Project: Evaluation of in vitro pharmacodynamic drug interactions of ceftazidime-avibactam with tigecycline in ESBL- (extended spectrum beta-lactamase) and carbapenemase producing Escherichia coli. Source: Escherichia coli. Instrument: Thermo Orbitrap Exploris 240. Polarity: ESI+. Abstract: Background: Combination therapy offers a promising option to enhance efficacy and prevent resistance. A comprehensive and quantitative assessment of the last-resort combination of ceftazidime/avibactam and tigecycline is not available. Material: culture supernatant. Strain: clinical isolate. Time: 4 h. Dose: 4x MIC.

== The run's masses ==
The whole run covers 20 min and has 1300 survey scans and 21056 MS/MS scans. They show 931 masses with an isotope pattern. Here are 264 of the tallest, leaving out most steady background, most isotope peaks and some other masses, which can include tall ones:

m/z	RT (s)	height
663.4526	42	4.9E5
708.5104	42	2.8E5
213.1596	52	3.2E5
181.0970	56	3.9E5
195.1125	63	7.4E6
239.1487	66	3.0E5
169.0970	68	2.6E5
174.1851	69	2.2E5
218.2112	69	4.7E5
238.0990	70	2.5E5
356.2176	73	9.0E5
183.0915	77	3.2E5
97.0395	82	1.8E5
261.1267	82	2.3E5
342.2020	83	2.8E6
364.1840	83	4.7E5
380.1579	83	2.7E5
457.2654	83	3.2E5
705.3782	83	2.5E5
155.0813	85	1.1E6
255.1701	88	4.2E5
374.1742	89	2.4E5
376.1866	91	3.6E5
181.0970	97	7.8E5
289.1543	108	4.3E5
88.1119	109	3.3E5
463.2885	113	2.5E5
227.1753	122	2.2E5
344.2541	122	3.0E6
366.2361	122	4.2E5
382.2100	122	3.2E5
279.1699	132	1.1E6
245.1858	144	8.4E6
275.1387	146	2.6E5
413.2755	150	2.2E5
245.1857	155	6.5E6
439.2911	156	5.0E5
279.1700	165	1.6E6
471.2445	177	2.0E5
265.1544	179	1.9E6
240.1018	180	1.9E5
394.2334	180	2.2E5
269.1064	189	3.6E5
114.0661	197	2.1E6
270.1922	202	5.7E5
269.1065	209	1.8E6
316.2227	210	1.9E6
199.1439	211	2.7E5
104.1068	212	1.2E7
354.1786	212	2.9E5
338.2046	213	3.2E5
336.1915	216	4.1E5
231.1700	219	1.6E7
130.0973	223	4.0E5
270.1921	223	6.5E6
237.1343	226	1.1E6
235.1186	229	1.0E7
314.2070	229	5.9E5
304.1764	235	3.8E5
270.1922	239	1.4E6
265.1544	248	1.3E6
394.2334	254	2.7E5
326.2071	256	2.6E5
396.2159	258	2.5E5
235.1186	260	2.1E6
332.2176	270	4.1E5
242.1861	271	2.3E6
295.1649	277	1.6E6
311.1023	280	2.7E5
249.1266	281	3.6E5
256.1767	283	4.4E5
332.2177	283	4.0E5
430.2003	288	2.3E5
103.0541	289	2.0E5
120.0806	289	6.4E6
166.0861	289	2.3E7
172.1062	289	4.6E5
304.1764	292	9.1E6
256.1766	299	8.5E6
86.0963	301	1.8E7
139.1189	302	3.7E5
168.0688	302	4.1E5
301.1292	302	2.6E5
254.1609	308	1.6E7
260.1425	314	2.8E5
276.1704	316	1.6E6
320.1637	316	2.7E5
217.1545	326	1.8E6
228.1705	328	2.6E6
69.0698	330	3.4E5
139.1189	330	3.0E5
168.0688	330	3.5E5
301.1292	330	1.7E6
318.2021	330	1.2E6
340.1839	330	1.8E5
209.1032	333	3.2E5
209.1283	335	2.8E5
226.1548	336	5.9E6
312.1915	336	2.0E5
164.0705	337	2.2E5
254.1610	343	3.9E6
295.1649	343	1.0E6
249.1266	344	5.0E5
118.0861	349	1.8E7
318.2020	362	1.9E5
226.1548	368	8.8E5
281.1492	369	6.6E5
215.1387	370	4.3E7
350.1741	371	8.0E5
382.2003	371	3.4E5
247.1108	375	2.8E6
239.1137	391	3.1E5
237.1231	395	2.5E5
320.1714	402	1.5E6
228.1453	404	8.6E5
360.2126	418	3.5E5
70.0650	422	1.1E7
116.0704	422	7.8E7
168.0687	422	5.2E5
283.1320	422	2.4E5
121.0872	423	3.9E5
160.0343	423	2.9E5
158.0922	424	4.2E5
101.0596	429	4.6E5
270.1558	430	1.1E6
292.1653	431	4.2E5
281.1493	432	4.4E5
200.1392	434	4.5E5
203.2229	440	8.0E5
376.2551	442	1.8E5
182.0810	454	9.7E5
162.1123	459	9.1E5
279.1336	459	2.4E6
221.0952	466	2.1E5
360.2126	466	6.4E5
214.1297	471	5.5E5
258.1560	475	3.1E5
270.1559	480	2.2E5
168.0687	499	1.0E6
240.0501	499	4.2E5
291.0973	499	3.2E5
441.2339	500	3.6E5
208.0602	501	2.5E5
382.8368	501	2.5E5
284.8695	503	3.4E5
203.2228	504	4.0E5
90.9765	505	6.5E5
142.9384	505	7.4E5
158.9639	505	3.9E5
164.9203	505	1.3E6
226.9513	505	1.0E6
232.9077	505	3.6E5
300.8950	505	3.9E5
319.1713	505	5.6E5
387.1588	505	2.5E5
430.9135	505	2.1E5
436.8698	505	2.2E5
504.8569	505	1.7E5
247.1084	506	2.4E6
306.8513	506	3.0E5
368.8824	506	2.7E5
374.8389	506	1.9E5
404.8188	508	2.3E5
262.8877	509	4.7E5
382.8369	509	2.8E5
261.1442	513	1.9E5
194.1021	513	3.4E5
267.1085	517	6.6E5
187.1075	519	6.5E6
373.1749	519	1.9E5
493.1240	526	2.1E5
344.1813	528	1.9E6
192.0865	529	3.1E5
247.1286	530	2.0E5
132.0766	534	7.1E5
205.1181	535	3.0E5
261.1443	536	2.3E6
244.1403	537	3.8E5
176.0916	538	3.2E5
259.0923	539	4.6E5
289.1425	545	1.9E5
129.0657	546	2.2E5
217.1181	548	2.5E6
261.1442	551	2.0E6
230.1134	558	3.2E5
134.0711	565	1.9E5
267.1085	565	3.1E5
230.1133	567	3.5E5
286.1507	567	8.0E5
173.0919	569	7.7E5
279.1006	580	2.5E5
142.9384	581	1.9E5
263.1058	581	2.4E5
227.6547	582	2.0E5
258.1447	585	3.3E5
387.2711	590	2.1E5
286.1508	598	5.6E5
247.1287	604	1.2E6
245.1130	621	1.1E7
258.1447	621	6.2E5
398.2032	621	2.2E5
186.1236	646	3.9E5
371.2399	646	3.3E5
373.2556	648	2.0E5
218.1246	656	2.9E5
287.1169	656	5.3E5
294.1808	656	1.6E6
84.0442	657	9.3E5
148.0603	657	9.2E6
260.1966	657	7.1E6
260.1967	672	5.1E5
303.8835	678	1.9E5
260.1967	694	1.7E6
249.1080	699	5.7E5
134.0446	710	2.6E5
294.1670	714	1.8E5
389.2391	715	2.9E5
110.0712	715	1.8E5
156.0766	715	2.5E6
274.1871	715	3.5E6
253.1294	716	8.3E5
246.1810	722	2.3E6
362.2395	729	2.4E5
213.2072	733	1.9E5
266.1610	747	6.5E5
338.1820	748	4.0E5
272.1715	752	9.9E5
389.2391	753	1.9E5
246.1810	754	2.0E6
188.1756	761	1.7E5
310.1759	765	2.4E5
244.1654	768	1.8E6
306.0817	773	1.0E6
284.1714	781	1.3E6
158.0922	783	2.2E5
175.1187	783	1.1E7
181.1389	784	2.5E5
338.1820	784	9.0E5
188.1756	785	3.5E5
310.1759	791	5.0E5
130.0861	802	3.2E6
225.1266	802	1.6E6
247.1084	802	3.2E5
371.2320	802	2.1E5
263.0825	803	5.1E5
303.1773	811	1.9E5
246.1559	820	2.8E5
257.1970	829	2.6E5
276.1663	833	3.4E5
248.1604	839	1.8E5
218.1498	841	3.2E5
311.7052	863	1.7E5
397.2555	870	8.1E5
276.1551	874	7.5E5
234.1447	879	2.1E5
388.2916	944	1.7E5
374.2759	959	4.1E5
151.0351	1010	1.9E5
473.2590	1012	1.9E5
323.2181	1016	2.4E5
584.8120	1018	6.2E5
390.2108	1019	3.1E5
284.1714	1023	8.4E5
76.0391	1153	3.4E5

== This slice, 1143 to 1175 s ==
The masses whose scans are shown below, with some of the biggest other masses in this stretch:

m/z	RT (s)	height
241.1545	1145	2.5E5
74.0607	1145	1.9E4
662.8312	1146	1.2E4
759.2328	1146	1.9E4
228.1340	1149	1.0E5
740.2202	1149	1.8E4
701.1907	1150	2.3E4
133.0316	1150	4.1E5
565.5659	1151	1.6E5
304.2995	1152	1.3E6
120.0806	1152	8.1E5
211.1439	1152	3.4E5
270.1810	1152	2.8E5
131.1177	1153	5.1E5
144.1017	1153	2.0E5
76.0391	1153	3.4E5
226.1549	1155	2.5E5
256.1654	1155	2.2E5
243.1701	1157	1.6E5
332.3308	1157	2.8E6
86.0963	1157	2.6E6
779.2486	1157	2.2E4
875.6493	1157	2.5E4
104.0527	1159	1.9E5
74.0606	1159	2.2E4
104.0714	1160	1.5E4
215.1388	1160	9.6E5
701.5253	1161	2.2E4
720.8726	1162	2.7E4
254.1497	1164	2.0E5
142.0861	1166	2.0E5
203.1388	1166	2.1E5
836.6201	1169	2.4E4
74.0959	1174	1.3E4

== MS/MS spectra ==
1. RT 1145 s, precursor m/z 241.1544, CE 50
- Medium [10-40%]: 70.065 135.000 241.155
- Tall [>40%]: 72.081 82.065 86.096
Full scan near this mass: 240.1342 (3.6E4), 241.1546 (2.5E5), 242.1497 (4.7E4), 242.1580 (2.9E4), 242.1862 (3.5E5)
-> Composition C12H21N2O3+; not identified further.
Peak assignments:
- 241.155 C12H21N2O3+ (precursor)
- 86.096 C5H12N+ (loss of C7H9NO3)
- 82.065 C5H8N+ (loss of C7H13NO3)
- 72.081 C4H10N+ (loss of C8H11NO3)
- 70.065 C4H8N+ (loss of C8H13NO3)

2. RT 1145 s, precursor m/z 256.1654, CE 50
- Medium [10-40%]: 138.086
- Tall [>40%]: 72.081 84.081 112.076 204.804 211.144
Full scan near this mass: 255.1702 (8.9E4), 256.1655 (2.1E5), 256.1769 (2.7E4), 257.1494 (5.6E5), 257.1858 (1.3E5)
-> Composition C12H22N3O3+; not identified further. Likely class: Carboxylic acids and derivatives.
Peak assignments:
- 211.144 C11H19N2O2+ (loss of CH3NO)
- 112.076 C6H10NO+ (loss of C6H12N2O2)
- 84.081 C5H10N+ (loss of C7H12N2O3)
- 72.081 C4H10N+ (loss of C8H12N2O3)

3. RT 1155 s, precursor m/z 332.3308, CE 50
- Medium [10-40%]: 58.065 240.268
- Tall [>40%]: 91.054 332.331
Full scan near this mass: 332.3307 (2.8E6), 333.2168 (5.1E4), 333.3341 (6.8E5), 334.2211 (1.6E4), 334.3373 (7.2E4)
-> Composition C23H42N+; not identified further. Likely class: Benzene and substituted derivatives.
Peak assignments:
- 332.331 C23H42N+ (precursor)
- 240.268 C16H34N+ (loss of C7H8)
- 91.054 C7H7+
- 58.065 C3H8N+

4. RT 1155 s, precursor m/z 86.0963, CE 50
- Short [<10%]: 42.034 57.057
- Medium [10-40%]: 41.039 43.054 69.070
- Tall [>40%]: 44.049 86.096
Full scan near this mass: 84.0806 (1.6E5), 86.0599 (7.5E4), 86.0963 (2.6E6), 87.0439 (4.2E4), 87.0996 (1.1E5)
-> Composition C5H12N+; not identified further. Possibly formed in the source.
Peak assignments:
- 86.096 C5H12N+ (precursor)
- 69.070 C5H9+ (loss of NH3)
- 44.049 C2H6N+ (loss of C3H6)
- 43.054 C3H7+ (loss of C2H5N)
- 42.034 C2H4N+ (loss of C3H8)
- 41.039 C3H5+ (loss of C2H7N)

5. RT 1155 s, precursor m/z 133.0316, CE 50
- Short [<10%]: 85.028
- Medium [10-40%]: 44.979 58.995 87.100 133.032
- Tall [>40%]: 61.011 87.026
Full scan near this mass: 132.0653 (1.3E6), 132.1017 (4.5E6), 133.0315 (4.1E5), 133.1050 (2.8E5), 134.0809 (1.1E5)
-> Composition C5H9O2S+; not identified further.
Peak assignments:
- 133.032 C5H9O2S+ (precursor)
- 87.026 C4H7S+ (loss of CH2O2)
- 85.028 C4H5O2+ (loss of CH4S)
- 61.011 C2H5S+ (loss of C3H4O2)
- 58.995 C2H3S+ (loss of C3H6O2)
- 44.979 CHS+ (loss of C4H8O2)

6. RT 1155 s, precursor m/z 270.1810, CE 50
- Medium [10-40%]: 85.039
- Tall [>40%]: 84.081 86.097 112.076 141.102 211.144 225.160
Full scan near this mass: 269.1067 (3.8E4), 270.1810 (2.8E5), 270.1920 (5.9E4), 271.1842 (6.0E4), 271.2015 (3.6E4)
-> Composition C13H24N3O3+; not identified further. Likely class: Carboxylic acids and derivatives.
Peak assignments:
- 225.160 C12H21N2O2+ (loss of CH3NO)
- 211.144 C11H19N2O2+ (loss of C2H5NO)
- 141.102 C7H13N2O+ (loss of C6H11NO2)
- 112.076 C6H10NO+ (loss of C7H14N2O2)
- 86.097 C5H12N+ (loss of C8H12N2O3)
- 85.039 C3H5N2O+ (loss of C10H19NO2)
- 84.081 C5H10N+ (loss of C8H14N2O3)

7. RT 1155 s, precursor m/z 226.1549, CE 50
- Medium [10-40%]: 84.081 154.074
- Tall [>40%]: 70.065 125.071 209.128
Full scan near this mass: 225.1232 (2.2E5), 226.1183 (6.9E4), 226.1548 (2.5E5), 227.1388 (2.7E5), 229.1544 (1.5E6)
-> Ion C11H20N3O2+, likely [M+H]+ of C11H19N3O2; structure open. Likely class: Carboxylic acids and derivatives.
Peak assignments:
- 209.128 C11H17N2O2+ (loss of NH3)
- 154.074 C7H10N2O2+•
- 125.071 C6H9N2O+ (loss of C5H11NO)
- 84.081 C5H10N+ (loss of C6H10N2O2)
- 70.065 C4H8N+ (loss of C7H12N2O2)

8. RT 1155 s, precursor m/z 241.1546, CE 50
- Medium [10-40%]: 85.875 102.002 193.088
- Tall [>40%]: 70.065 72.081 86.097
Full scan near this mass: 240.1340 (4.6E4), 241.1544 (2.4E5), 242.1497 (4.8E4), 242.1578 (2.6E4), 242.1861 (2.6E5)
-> Composition C12H21N2O3+; not identified further.
Peak assignments:
- 86.097 C5H12N+ (loss of C7H9NO3)
- 72.081 C4H10N+ (loss of C8H11NO3)
- 70.065 C4H8N+ (loss of C8H13NO3)

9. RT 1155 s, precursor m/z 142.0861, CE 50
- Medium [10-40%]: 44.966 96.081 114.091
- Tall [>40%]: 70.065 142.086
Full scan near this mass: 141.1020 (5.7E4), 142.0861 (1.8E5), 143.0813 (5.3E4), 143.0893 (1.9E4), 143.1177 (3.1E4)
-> Composition C7H12NO2+; not identified further.
Candidates for C7H11NO2 [M+H]+, with the chance of each:
- CC1OC(=O)C2CCCN12, p=18%
- something else, p=82%
Peak assignments:
- 142.086 C7H12NO2+ (precursor)
- 114.091 C6H12NO+ (loss of CO)
- 96.081 C6H10N+ (loss of CH2O2)
- 70.065 C4H8N+ (loss of C3H4O2)

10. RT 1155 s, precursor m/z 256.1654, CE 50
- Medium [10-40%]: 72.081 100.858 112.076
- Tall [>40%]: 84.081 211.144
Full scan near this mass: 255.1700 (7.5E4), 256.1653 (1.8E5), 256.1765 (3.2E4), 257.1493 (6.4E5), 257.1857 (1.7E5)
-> Tentative composition C12H22N3O3+. Likely class: Carboxylic acids and derivatives.
Peak assignments:
- 211.144 C11H19N2O2+ (loss of CH3NO)
- 112.076 C6H10NO+ (loss of C6H12N2O2)
- 84.081 C5H10N+ (loss of C7H12N2O3)
- 72.081 C4H10N+ (loss of C8H12N2O3)

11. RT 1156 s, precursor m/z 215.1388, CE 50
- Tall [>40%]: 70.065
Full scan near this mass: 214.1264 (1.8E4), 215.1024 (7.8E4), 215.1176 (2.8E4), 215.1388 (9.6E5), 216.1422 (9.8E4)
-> Ion C10H19N2O3+, likely [M+H]+ of C10H18N2O3; structure open. Likely class: Carboxylic acids and derivatives.
Candidates for C10H18N2O3 [M+H]+, with the chance of each:
- H-Pro-Val-OH, CC(C)C(NC(=O)C1CCCN1)C(=O)O, p=26%
- something else, p=74%
Peak assignments:
- 70.065 C4H8N+ (loss of C6H11NO3)

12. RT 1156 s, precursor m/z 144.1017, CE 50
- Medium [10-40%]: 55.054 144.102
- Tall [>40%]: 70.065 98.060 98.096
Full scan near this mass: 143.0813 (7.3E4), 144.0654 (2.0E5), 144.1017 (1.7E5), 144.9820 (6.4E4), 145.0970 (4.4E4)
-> Composition C7H14NO2+; not identified further. Likely class: Carboxylic acids and derivatives.
Peak assignments:
- 144.102 C7H14NO2+ (precursor)
- 98.096 C6H12N+ (loss of CH2O2)
- 98.060 C5H8NO+ (loss of C2H6O)
- 70.065 C4H8N+ (loss of C3H6O2)
- 55.054 C4H7+ (loss of C3H7NO2)

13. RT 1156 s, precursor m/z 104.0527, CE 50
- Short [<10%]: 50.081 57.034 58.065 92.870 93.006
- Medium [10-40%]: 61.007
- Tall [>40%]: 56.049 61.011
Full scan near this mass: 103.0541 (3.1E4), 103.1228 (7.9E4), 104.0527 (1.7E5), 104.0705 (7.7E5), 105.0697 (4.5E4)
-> Composition C4H10NS+; not identified further. Possibly formed in the source.
Peak assignments:
- 61.011 C2H5S+ (loss of C2H5N)
- 58.065 C3H8N+ (loss of CH2S)
- 56.049 C3H6N+ (loss of CH4S)

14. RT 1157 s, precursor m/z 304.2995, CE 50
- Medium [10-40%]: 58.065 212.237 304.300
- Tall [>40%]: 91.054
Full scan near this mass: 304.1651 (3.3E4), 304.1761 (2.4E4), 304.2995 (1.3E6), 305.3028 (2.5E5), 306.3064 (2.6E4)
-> Composition C21H38N+; not identified further. Likely class: Benzene and substituted derivatives.
Peak assignments:
- 304.300 C21H38N+ (precursor)
- 212.237 C14H30N+ (loss of C7H8)
- 91.054 C7H7+
- 58.065 C3H8N+

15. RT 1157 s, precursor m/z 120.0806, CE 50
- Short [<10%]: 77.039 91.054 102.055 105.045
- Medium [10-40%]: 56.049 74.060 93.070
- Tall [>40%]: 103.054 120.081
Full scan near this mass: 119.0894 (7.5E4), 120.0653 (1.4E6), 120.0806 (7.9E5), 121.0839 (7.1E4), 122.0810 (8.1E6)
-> Composition C8H10N+; not identified further. Possibly formed in the source.
Peak assignments:
- 120.081 C8H10N+ (precursor)
- 103.054 C8H7+ (loss of NH3)
- 93.070 C7H9+ (loss of HCN)
- 91.054 C7H7+ (loss of CH3N)
- 77.039 C6H5+ (loss of C2H5N)
- 56.049 C3H6N+ (loss of C5H4)

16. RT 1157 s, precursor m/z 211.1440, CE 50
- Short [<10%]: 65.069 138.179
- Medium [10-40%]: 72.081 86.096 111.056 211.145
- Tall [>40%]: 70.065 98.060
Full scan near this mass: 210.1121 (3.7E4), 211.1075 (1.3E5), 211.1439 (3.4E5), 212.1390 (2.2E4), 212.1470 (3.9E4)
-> Composition C11H19N2O2+; not identified further. Likely class: Carboxylic acids and derivatives.
Peak assignments:
- 211.145 C11H19N2O2+ (precursor)
- 111.056 C5H7N2O+ (loss of C6H12O)
- 98.060 C5H8NO+ (loss of C6H11NO)
- 86.096 C5H12N+ (loss of C6H7NO2)
- 72.081 C4H10N+ (loss of C7H9NO2)
- 70.065 C4H8N+ (loss of C7H11NO2)

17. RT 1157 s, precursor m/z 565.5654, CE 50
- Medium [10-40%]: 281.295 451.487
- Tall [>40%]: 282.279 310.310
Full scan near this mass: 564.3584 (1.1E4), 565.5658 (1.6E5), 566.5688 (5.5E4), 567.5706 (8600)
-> Ion C36H73N2O2+, likely [M+H]+ of C36H72N2O2; structure open.
Candidates for C36H72N2O2 [M+H]+, with the chance of each:
- N-[2-(hexadecanoylamino)ethyl]octadecanamide, CCCCCCCCCCCCCCCCCC(=O)NCCNC(=O)CCCCCCCCCCCCCCC, p=53%
- something else, p=47%
Peak assignments:
- 451.487 C31H63O+ (loss of C5H10N2O)
- 310.310 C20H40NO+
- 282.279 C18H36NO+
- 281.295 C18H37N2+

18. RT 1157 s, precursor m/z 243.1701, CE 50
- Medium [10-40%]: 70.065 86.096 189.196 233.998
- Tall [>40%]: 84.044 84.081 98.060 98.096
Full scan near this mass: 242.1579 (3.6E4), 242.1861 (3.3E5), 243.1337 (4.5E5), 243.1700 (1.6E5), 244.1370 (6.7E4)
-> Composition C12H23N2O3+; not identified further.
Peak assignments:
- 98.096 C6H12N+ (loss of C6H11NO3)
- 98.060 C5H8NO+ (loss of C7H15NO2)
- 86.096 C5H12N+ (loss of C7H11NO3)
- 84.081 C5H10N+ (loss of C7H13NO3)
- 84.044 C4H6NO+ (loss of C8H17NO2)
- 70.065 C4H8N+ (loss of C8H15NO3)

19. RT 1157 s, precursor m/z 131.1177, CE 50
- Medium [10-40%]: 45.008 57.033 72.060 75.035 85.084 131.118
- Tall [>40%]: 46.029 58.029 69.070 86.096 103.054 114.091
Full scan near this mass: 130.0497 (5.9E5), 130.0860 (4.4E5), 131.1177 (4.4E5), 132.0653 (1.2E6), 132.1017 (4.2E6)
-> Ion C6H15N2O+, likely [M+H]+ of C6H14N2O; structure open. Likely class: Carboxylic acids and derivatives.
Candidates for C6H14N2O [M+H]+, with the chance of each:
- N-(5-aminopentyl)formamide, NCCCCCNC=O, p=45%
- something else, p=55%
Peak assignments:
- 131.118 C6H15N2O+ (precursor)
- 114.091 C6H12NO+ (loss of NH3)
- 86.096 C5H12N+ (loss of CH3NO)
- 69.070 C5H9+ (loss of CH6N2O)
- 58.029 C2H4NO+ (loss of C4H11N)
- 57.033 C3H5O+ (loss of C3H10N2)
- 46.029 CH4NO+ (loss of C5H11N)

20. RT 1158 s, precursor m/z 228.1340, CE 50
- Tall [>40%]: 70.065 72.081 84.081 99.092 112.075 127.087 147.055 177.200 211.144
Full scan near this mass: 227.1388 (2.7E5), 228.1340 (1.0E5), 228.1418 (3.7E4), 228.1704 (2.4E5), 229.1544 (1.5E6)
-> Composition C10H18N3O3+; not identified further. Another ion of the same compound would help confirm this.
Peak assignments:
- 147.055 C8H7N2O+
- 127.087 C6H11N2O+ (loss of C4H7NO2)
- 112.075 C6H10NO+ (loss of C4H8N2O2)
- 99.092 C5H11N2+ (loss of C5H7NO3)
- 84.081 C5H10N+ (loss of C5H8N2O3)
- 72.081 C4H10N+ (loss of C6H8N2O3)
- 70.065 C4H8N+ (loss of C6H10N2O3)

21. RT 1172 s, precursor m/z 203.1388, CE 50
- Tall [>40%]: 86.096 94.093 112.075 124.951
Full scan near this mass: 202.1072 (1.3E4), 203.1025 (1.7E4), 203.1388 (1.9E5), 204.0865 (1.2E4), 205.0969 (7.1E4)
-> Composition C9H19N2O3+; not identified further.
Candidates for C9H18N2O3 [M+H]+, with the chance of each:
- Leu-ala, CC(C)CC(N)C(=O)NC(C)C(=O)O, p=4%
- Ala-Ile, CCC(C)C(NC(=O)C(C)N)C(=O)O, p=3%
- H-ile-ala-oh, CCC(C)C(N)C(=O)NC(C)C(=O)O, p=3%
- something else, p=90%
Peak assignments:
- 112.075 C6H10NO+ (loss of C3H9NO2)
- 86.096 C5H12N+ (loss of C4H7NO3)

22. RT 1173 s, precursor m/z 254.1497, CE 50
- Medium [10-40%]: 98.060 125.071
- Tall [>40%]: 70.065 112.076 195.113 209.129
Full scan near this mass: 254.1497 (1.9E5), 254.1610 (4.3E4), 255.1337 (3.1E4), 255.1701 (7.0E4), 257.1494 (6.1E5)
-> Composition C12H20N3O3+; not identified further. Likely class: Carboxylic acids and derivatives.
Peak assignments:
- 209.129 C11H17N2O2+ (loss of CH3NO)
- 195.113 C10H15N2O2+ (loss of C2H5NO)
- 125.071 C6H9N2O+ (loss of C6H11NO2)
- 112.076 C6H10NO+ (loss of C6H10N2O2)
- 98.060 C5H8NO+ (loss of C7H12N2O2)
- 70.065 C4H8N+ (loss of C8H12N2O3)

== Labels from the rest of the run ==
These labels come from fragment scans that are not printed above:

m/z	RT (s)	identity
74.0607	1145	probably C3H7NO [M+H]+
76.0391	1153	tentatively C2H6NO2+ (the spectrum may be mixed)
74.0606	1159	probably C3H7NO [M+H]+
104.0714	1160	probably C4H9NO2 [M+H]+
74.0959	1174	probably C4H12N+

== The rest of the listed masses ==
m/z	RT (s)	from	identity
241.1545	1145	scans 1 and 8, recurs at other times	C12H21N2O3+ (perhaps background, or a peak's tail)
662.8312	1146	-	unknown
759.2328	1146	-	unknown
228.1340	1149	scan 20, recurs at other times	probably C10H18N3O3+ (perhaps background, or a peak's tail)
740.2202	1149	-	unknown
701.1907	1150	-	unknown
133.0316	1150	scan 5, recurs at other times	C5H9O2S+ (perhaps background, or a peak's tail)
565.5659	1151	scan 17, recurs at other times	probably C36H72N2O2 [M+H]+ (perhaps background, or a peak's tail)
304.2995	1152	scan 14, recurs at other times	C21H38N+ (perhaps background, or a peak's tail)
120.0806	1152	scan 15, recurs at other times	C8H10N+ (perhaps background, or a peak's tail)
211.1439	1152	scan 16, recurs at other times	C11H19N2O2+ (perhaps background, or a peak's tail)
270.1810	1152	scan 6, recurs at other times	C13H24N3O3+ (perhaps background, or a peak's tail)
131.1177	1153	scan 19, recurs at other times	probably C6H14N2O [M+H]+ (perhaps background, or a peak's tail)
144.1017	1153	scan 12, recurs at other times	C7H14NO2+ (perhaps background, or a peak's tail)
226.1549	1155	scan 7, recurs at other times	probably C11H19N3O2 [M+H]+ (perhaps background, or a peak's tail)
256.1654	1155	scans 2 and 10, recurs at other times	C12H22N3O3+ (perhaps background, or a peak's tail)
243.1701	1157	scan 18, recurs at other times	C12H23N2O3+ (perhaps background, or a peak's tail)
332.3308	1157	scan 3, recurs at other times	C23H42N+ (perhaps background, or a peak's tail)
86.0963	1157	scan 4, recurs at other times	C5H12N+ (perhaps background, or a peak's tail)
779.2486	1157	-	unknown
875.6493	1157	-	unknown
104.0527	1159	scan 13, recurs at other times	C4H10NS+ (perhaps background, or a peak's tail)
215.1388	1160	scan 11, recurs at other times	probably C10H18N2O3 [M+H]+ (perhaps background, or a peak's tail)
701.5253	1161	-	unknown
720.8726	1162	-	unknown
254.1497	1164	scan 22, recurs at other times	C12H20N3O3+ (perhaps background, or a peak's tail)
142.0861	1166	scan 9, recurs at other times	C7H12NO2+ (perhaps background, or a peak's tail)
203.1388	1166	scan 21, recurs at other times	C9H19N2O3+ (perhaps background, or a peak's tail)
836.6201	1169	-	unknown